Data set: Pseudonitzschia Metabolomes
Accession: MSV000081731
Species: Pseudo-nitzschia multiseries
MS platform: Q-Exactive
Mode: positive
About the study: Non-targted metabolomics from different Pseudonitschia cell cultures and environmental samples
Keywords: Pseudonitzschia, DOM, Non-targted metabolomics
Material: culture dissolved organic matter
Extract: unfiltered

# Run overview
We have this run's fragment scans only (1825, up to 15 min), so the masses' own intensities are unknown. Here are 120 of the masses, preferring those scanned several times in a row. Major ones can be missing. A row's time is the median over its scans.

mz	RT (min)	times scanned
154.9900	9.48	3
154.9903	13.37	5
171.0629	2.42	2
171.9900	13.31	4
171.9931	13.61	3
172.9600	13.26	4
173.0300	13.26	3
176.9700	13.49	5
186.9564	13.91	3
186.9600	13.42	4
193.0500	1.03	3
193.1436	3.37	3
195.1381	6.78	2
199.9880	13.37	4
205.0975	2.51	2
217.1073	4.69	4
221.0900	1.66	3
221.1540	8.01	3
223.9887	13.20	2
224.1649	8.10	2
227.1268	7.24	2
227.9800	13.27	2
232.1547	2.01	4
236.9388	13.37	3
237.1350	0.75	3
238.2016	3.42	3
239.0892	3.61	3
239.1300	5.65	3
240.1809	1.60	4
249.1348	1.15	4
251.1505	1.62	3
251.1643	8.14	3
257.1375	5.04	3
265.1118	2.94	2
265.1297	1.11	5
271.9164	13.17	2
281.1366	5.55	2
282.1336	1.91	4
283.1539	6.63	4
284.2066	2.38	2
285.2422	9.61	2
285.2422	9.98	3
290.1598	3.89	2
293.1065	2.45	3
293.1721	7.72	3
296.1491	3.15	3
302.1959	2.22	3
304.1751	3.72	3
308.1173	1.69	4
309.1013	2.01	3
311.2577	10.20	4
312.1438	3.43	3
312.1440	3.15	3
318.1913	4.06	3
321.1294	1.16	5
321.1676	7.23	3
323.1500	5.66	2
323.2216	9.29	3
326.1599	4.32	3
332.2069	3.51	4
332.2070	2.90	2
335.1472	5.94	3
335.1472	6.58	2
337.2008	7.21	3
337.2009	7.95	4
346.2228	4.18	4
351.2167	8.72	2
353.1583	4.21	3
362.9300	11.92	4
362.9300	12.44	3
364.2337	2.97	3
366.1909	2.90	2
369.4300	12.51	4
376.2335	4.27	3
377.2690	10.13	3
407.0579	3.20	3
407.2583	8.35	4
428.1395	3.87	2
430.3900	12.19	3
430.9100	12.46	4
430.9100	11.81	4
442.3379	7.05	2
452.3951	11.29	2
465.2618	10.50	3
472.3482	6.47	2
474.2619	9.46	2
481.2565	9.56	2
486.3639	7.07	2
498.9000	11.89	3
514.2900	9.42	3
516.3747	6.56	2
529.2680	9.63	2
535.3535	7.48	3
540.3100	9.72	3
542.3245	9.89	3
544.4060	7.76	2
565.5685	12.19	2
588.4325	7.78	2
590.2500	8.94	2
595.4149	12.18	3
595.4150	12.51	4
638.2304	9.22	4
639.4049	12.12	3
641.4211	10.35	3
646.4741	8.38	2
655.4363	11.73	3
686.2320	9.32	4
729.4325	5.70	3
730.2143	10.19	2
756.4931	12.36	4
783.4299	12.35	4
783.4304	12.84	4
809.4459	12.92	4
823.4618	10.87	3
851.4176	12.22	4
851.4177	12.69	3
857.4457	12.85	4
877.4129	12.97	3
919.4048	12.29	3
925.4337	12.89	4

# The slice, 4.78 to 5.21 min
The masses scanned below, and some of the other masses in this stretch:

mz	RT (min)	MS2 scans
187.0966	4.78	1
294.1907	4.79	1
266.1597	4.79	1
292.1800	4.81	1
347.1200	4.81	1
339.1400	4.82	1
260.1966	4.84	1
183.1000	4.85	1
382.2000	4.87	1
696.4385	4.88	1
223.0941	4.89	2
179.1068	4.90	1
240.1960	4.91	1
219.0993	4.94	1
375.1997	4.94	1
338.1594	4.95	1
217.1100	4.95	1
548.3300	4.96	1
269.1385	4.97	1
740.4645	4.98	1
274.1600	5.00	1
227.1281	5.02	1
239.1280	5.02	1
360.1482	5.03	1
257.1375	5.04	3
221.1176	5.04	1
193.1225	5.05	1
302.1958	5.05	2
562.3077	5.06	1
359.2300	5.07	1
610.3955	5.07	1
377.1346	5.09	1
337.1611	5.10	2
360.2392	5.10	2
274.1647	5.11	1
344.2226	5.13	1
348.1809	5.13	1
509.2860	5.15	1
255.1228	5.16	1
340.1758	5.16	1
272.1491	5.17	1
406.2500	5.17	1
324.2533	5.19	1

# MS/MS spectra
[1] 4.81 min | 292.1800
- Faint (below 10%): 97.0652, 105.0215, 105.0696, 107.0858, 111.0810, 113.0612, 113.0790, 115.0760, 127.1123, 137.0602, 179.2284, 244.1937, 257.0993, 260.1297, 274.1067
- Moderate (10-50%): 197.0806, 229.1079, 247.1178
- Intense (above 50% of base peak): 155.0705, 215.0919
Low-mass fragments fit 115.0760 C6H11O2+, 107.0858 C8H11+.

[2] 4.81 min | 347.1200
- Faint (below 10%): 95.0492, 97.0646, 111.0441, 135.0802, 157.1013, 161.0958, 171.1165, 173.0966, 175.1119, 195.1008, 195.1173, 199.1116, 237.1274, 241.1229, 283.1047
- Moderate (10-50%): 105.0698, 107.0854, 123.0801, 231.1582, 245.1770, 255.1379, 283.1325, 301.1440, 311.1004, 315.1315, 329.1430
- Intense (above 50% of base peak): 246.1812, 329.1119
Tentative composition C22H20O2P+.

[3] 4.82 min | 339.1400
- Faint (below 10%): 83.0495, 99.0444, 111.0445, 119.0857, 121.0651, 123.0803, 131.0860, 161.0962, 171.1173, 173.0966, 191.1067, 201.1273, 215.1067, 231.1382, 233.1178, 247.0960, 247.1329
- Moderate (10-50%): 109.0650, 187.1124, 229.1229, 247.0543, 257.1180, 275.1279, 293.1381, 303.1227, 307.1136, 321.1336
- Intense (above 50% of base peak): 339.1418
Reads as calcium adduct ion (CaC17H28O2Cl+). Confidence 0.63.

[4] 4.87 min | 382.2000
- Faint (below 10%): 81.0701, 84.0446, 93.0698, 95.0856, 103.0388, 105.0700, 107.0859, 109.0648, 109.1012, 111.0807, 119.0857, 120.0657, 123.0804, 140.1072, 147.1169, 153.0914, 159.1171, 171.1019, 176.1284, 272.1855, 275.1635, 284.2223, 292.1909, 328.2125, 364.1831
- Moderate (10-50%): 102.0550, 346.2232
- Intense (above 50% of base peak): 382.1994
Neutral losses: HCl to 346.2232. Low-mass fragments fit 120.0657 C4H10NO3+, 111.0807 C7H11O+, 107.0859 C8H11+, 103.0388 C4H7O3+, 102.0550 C4H8NO2+.

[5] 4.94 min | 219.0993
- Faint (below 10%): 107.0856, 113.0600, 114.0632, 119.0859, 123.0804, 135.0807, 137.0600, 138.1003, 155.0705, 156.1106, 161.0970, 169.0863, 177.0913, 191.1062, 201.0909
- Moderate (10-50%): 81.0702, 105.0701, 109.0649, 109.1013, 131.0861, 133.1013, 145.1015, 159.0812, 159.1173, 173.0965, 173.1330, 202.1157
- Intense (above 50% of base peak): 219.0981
C11H16NaO3+; most likely C11H16O3 as [M+Na]+. No structure assigned. Confidence 0.73.
Annotated peaks: 219.0981 C11H16NaO3+ precursor; 177.0913 C11H13O2+; 169.0863 C9H13O3+ (loss of C2H3Na); 161.0970 C11H13O+; 159.0812 C11H11O+; 155.0705 C8H11O3+ (loss of C3H5Na); 145.1015 C11H13+; 137.0600 C8H9O2+ (loss of C3H7NaO); 135.0807 C9H11O+ (loss of C2H5NaO2); 133.1013 C10H13+ (loss of CH3NaO3); 131.0861 C10H11+; 123.0804 C8H11O+ (loss of C3H5NaO2); 119.0859 C9H11+; 113.0600 C6H9O2+; 109.1013 C8H13+; 109.0649 C7H9O+; 107.0856 C8H11+; 105.0701 C8H9+; 81.0702 C6H9+

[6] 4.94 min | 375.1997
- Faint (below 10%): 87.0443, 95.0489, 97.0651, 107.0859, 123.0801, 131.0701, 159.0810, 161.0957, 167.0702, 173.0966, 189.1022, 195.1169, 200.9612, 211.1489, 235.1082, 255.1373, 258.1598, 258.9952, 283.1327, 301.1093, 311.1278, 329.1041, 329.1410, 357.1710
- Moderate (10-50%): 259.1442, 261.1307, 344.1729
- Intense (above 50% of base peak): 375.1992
Tentative composition C16H32NaO8+. Another ion of the same compound would help confirm this.

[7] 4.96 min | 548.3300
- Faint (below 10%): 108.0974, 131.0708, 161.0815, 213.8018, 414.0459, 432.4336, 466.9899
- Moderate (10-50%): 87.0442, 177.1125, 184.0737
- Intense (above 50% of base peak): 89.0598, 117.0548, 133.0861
[M+NH4]+ of C23H46O13, probably COC(=O)COCCOCCOCCOCCOCCOCCOCCOCCOCCOCCO. Confidence 0.72. Class: Carboxylic acids and derivatives.
Annotated peaks: 177.1125 C8H17O4+; 161.0815 C7H13O4+; 133.0861 C6H13O3+; 131.0708 C6H11O3+; 117.0548 C5H9O3+; 89.0598 C4H9O2+; 87.0442 C4H7O2+
Ranked candidates for C23H46O13 [M+NH4]+: COC(=O)COCCOCCOCCOCCOCCOCCOCCOCCOCCOCCO 0.72; O=C(O)CCOCCOCCOCCOCCOCCOCCOCCOCCOCCOCCO 0.04; something else 0.24

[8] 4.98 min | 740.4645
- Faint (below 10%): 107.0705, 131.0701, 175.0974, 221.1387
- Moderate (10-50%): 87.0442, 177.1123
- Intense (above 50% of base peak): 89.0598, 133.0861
[M+NH4]+ of C32H66O17, probably HO-PEG16-OH, OCCOCCOCCOCCOCCOCCOCCOCCOCCOCCOCCOCCOCCOCCOCCOCCO. Confidence 0.84.
Annotated peaks: 177.1123 C8H17O4+; 133.0861 C6H13O3+; 131.0701 C6H11O3+; 89.0598 C4H9O2+; 87.0442 C4H7O2+
Ranked candidates for C32H66O17 [M+NH4]+: HO-PEG16-OH, OCCOCCOCCOCCOCCOCCOCCOCCOCCOCCOCCOCCOCCOCCOCCOCCO 0.84; something else 0.16

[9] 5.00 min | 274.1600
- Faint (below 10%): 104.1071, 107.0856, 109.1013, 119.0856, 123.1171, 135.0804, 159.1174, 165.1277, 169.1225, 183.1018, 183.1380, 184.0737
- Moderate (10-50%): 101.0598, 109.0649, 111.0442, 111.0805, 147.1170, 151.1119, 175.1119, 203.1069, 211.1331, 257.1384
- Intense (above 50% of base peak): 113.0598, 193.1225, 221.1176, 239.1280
Low-mass fragments fit 169.1225 C10H17O2+, 165.1277 C11H17O+, 151.1119 C10H15O+, 113.0598 C6H9O2+, 111.0805 C7H11O+, 111.0442 C6H7O2+, 109.0649 C7H9O+, 101.0598 C5H9O2+.

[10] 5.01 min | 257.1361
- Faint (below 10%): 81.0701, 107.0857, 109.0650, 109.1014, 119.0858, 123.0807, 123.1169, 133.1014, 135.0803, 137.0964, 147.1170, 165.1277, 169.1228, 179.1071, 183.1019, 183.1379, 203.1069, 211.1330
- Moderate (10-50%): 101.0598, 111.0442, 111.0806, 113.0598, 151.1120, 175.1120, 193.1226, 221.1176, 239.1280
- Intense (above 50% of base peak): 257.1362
Low-mass fragments fit 147.1170 C11H15+, 133.1014 C10H13+, 119.0858 C9H11+, 107.0857 C8H11+, 101.0598 C5H9O2+, 81.0701 C6H9+.

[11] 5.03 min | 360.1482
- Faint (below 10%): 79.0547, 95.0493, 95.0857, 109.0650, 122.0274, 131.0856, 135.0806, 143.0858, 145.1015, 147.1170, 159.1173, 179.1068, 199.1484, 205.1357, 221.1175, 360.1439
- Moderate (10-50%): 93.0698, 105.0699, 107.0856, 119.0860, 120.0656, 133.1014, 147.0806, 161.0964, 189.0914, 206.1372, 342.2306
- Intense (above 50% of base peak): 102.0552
Ranked ion formulas (unconfirmed): C16H26NO6S+ 0.28. Low-mass fragments fit 159.1173 C12H15+, 147.1170 C11H15+, 145.1015 C11H13+, 143.0858 C11H11+, 135.0806 C9H11O+, 133.1014 C10H13+, 131.0856 C10H11+, 120.0656 C4H10NO3+, 119.0860 C9H11+, 109.0650 C7H9O+, 107.0856 C8H11+, 105.0699 C8H9+, 102.0552 C4H8NO2+, 95.0857 C7H11+, 95.0493 C6H7O+, 93.0698 C7H9+, 79.0547 C6H7+.

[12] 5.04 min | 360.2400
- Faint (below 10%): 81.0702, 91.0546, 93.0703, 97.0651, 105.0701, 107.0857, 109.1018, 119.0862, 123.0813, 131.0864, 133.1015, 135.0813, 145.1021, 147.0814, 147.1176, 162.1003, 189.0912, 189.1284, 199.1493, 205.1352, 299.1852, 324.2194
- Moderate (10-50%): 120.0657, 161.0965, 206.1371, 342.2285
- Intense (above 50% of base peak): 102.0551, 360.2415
Neutral losses: H2O to 342.2285. Low-mass fragments fit 147.1176 C11H15+, 145.1021 C11H13+, 135.0813 C9H11O+, 133.1015 C10H13+, 131.0864 C10H11+, 123.0813 C8H11O+, 120.0657 C4H10NO3+, 119.0862 C9H11+, 109.1018 C8H13+, 107.0857 C8H11+, 105.0701 C8H9+, 102.0551 C4H8NO2+, 97.0651 C6H9O+, 93.0703 C7H9+, 91.0546 C7H7+, 81.0702 C6H9+.

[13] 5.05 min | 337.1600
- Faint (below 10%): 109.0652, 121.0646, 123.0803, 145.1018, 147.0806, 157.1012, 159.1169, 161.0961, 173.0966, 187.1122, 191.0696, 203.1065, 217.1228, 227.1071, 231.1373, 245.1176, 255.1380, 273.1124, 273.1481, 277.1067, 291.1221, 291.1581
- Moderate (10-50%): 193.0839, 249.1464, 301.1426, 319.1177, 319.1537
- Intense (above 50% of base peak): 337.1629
Tentative composition C16H26NaO6+. Confidence 0.74.
Annotated peaks: 337.1629 C16H26NaO6+ precursor; 291.1581 C15H24NaO4+ (loss of CH2O2); 249.1464 C13H22NaO3+ (loss of C3H4O3); 245.1176 C15H17O3+; 227.1071 C15H15O2+; 217.1228 C14H17O2+; 203.1065 C13H15O2+; 193.0839 C9H14NaO3+; 187.1122 C13H15O+; 173.0966 C12H13O+; 161.0961 C11H13O+; 159.1169 C12H15+; 157.1012 C12H13+; 147.0806 C10H11O+; 145.1018 C11H13+; 123.0803 C8H11O+; 121.0646 C8H9O+; 109.0652 C7H9O+

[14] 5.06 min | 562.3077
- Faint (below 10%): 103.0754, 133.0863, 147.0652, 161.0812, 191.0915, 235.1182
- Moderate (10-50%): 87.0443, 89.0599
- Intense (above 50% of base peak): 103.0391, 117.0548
[M+NH4]+ of C23H44O14; best candidate, uncertain: COC(=O)COCCOCCOCCOCCOCCOCCOCCOCCOCCOCC(=O)O. Confidence 0.63.
Annotated peaks: 235.1182 C10H19O6+; 161.0812 C7H13O4+; 147.0652 C6H11O4+; 133.0863 C6H13O3+; 117.0548 C5H9O3+; 103.0754 C5H11O2+; 103.0391 C4H7O3+; 89.0599 C4H9O2+; 87.0443 C4H7O2+
Ranked candidates for C23H44O14 [M+NH4]+: COC(=O)COCCOCCOCCOCCOCCOCCOCCOCCOCCOCC(=O)O 0.63; something else 0.37

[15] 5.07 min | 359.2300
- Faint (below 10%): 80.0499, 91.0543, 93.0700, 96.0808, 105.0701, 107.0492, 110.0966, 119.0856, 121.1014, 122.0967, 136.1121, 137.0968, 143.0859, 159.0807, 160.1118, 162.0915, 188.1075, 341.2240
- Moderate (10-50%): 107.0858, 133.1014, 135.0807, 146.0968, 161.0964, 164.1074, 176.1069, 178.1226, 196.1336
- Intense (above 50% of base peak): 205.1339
Ranked ion formulas (unconfirmed): C16H31N4O5+ 0.29. Low-mass fragments fit 164.1074 C10H14NO+, 160.1118 C11H14N+, 146.0968 C10H12N+, 143.0859 C11H11+, 135.0807 C9H11O+, 133.1014 C10H13+, 122.0967 C8H12N+, 110.0966 C7H12N+, 107.0858 C8H11+, 107.0492 C7H7O+, 105.0701 C8H9+, 96.0808 C6H10N+, 93.0700 C7H9+, 91.0543 C7H7+.

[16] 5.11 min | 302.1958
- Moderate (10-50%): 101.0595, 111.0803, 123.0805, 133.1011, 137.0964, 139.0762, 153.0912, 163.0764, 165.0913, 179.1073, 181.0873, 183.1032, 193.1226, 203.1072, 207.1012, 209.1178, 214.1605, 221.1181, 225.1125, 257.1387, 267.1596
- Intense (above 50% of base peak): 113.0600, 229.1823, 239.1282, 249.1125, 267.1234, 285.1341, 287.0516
C15H28NO5+; most likely C15H24O5 as [M+NH4]+. No structure assigned. Confidence 0.75.
Annotated peaks: 267.1596 C15H23O4+ (loss of H2O + NH3); 257.1387 C13H21O5+ (loss of C2H7N); 239.1282 C13H19O4+; 225.1125 C12H17O4+; 221.1181 C13H17O3+; 209.1178 C12H17O3+; 207.1012 C12H15O3+; 203.1072 C13H15O2+; 193.1226 C12H17O2+; 165.0913 C10H13O2+; 163.0764 C10H11O2+; 153.0912 C9H13O2+; 139.0762 C8H11O2+; 137.0964 C9H13O+; 133.1011 C10H13+; 123.0805 C8H11O+; 113.0600 C6H9O2+; 111.0803 C7H11O+; 101.0595 C5H9O2+

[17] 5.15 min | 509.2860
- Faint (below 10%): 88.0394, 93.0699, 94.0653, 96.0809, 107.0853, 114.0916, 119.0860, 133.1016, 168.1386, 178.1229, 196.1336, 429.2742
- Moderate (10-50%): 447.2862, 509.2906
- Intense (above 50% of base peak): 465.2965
Tentative composition C26H41N2O8+. Confidence 0.53.
Annotated peaks: 509.2906 C26H41N2O8+ precursor; 465.2965 C25H41N2O6+ (loss of CO2); 447.2862 C25H39N2O5+ (loss of CH2O3); 429.2742 C25H37N2O4+ (loss of CH4O4); 178.1229 C11H16NO+; 168.1386 C10H18NO+; 133.1016 C10H13+; 114.0916 C6H12NO+; 96.0809 C6H10N+; 94.0653 C6H8N+; 88.0394 C3H6NO2+

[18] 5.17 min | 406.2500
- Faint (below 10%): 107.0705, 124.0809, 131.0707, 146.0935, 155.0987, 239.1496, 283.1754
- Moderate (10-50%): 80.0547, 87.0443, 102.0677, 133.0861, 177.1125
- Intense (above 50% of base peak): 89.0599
Low-mass fragments fit 133.0861 C6H13O3+, 89.0599 C4H9O2+, 87.0443 C4H7O2+. Often a marker: 133.0861 (polyethylene glycol unit), 89.0599 (polyethylene glycol unit); isomers are possible.

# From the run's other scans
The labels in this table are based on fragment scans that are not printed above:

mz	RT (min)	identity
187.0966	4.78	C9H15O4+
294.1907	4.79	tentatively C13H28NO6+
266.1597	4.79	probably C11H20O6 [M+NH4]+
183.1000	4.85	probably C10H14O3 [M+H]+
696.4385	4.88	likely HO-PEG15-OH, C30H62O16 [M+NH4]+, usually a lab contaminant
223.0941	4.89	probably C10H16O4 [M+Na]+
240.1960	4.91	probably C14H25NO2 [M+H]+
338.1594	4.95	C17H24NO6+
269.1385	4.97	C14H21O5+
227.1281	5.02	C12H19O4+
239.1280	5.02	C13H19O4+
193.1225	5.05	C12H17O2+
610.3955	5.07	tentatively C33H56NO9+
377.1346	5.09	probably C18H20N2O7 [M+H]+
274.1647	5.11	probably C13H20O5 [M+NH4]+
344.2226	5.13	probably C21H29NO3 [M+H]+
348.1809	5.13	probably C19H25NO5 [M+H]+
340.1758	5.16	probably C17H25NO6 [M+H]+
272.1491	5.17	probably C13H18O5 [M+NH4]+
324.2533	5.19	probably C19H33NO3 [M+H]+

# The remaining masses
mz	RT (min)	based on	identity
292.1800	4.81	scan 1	unlabelled
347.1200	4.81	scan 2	tentatively C22H20O2P+
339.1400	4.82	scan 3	probably a calcium adduct ion
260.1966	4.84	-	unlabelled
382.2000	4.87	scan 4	unlabelled
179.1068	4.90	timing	probably [M+H-H2O]+ of the molecule that gives 219.0993 (C11H16O3)
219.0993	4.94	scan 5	probably C11H16O3 [M+Na]+
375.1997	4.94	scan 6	tentatively C16H32NaO8+
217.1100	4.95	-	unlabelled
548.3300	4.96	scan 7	likely COC(=O)COCCOCCOCCOCCOCCOCCOCCOCCOCCOCCO, C23H46O13 [M+NH4]+, usually a lab contaminant
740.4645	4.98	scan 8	likely HO-PEG16-OH, C32H66O17 [M+NH4]+, usually a lab contaminant
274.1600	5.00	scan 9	unlabelled
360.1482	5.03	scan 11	unlabelled
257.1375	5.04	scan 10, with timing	probably [M+H]+ of the molecule that gives 274.1647 (C13H20O5)
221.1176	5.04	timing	probably [M+H-2H2O]+ of the molecule that gives 274.1647 (C13H20O5)
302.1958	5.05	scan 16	probably C15H24O5 [M+NH4]+
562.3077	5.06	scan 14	tentatively COC(=O)COCCOCCOCCOCCOCCOCCOCCOCCOCCOCC(=O)O, C23H44O14 [M+NH4]+, usually a lab contaminant
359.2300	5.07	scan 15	unlabelled
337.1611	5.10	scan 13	tentatively C16H26NaO6+
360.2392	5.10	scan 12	unlabelled
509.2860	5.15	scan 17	tentatively C26H41N2O8+
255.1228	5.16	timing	probably [M+H]+ of the molecule that gives 272.1491 (C13H18O5)
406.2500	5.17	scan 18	unlabelled

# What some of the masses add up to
- At 4.94 min, 2 masses probably come from one molecule, C11H16O3: 219.0993 [M+Na]+ and 179.1068 [M+H-H2O]+.
- At 5.11 min, 3 masses probably come from one molecule, C13H20O5: 274.1647 [M+NH4]+, 257.1375 [M+H]+ and 221.1176 [M+H-2H2O]+.
- At 5.17 min, 2 masses probably come from one molecule, C13H18O5: 272.1491 [M+NH4]+ and 255.1228 [M+H]+.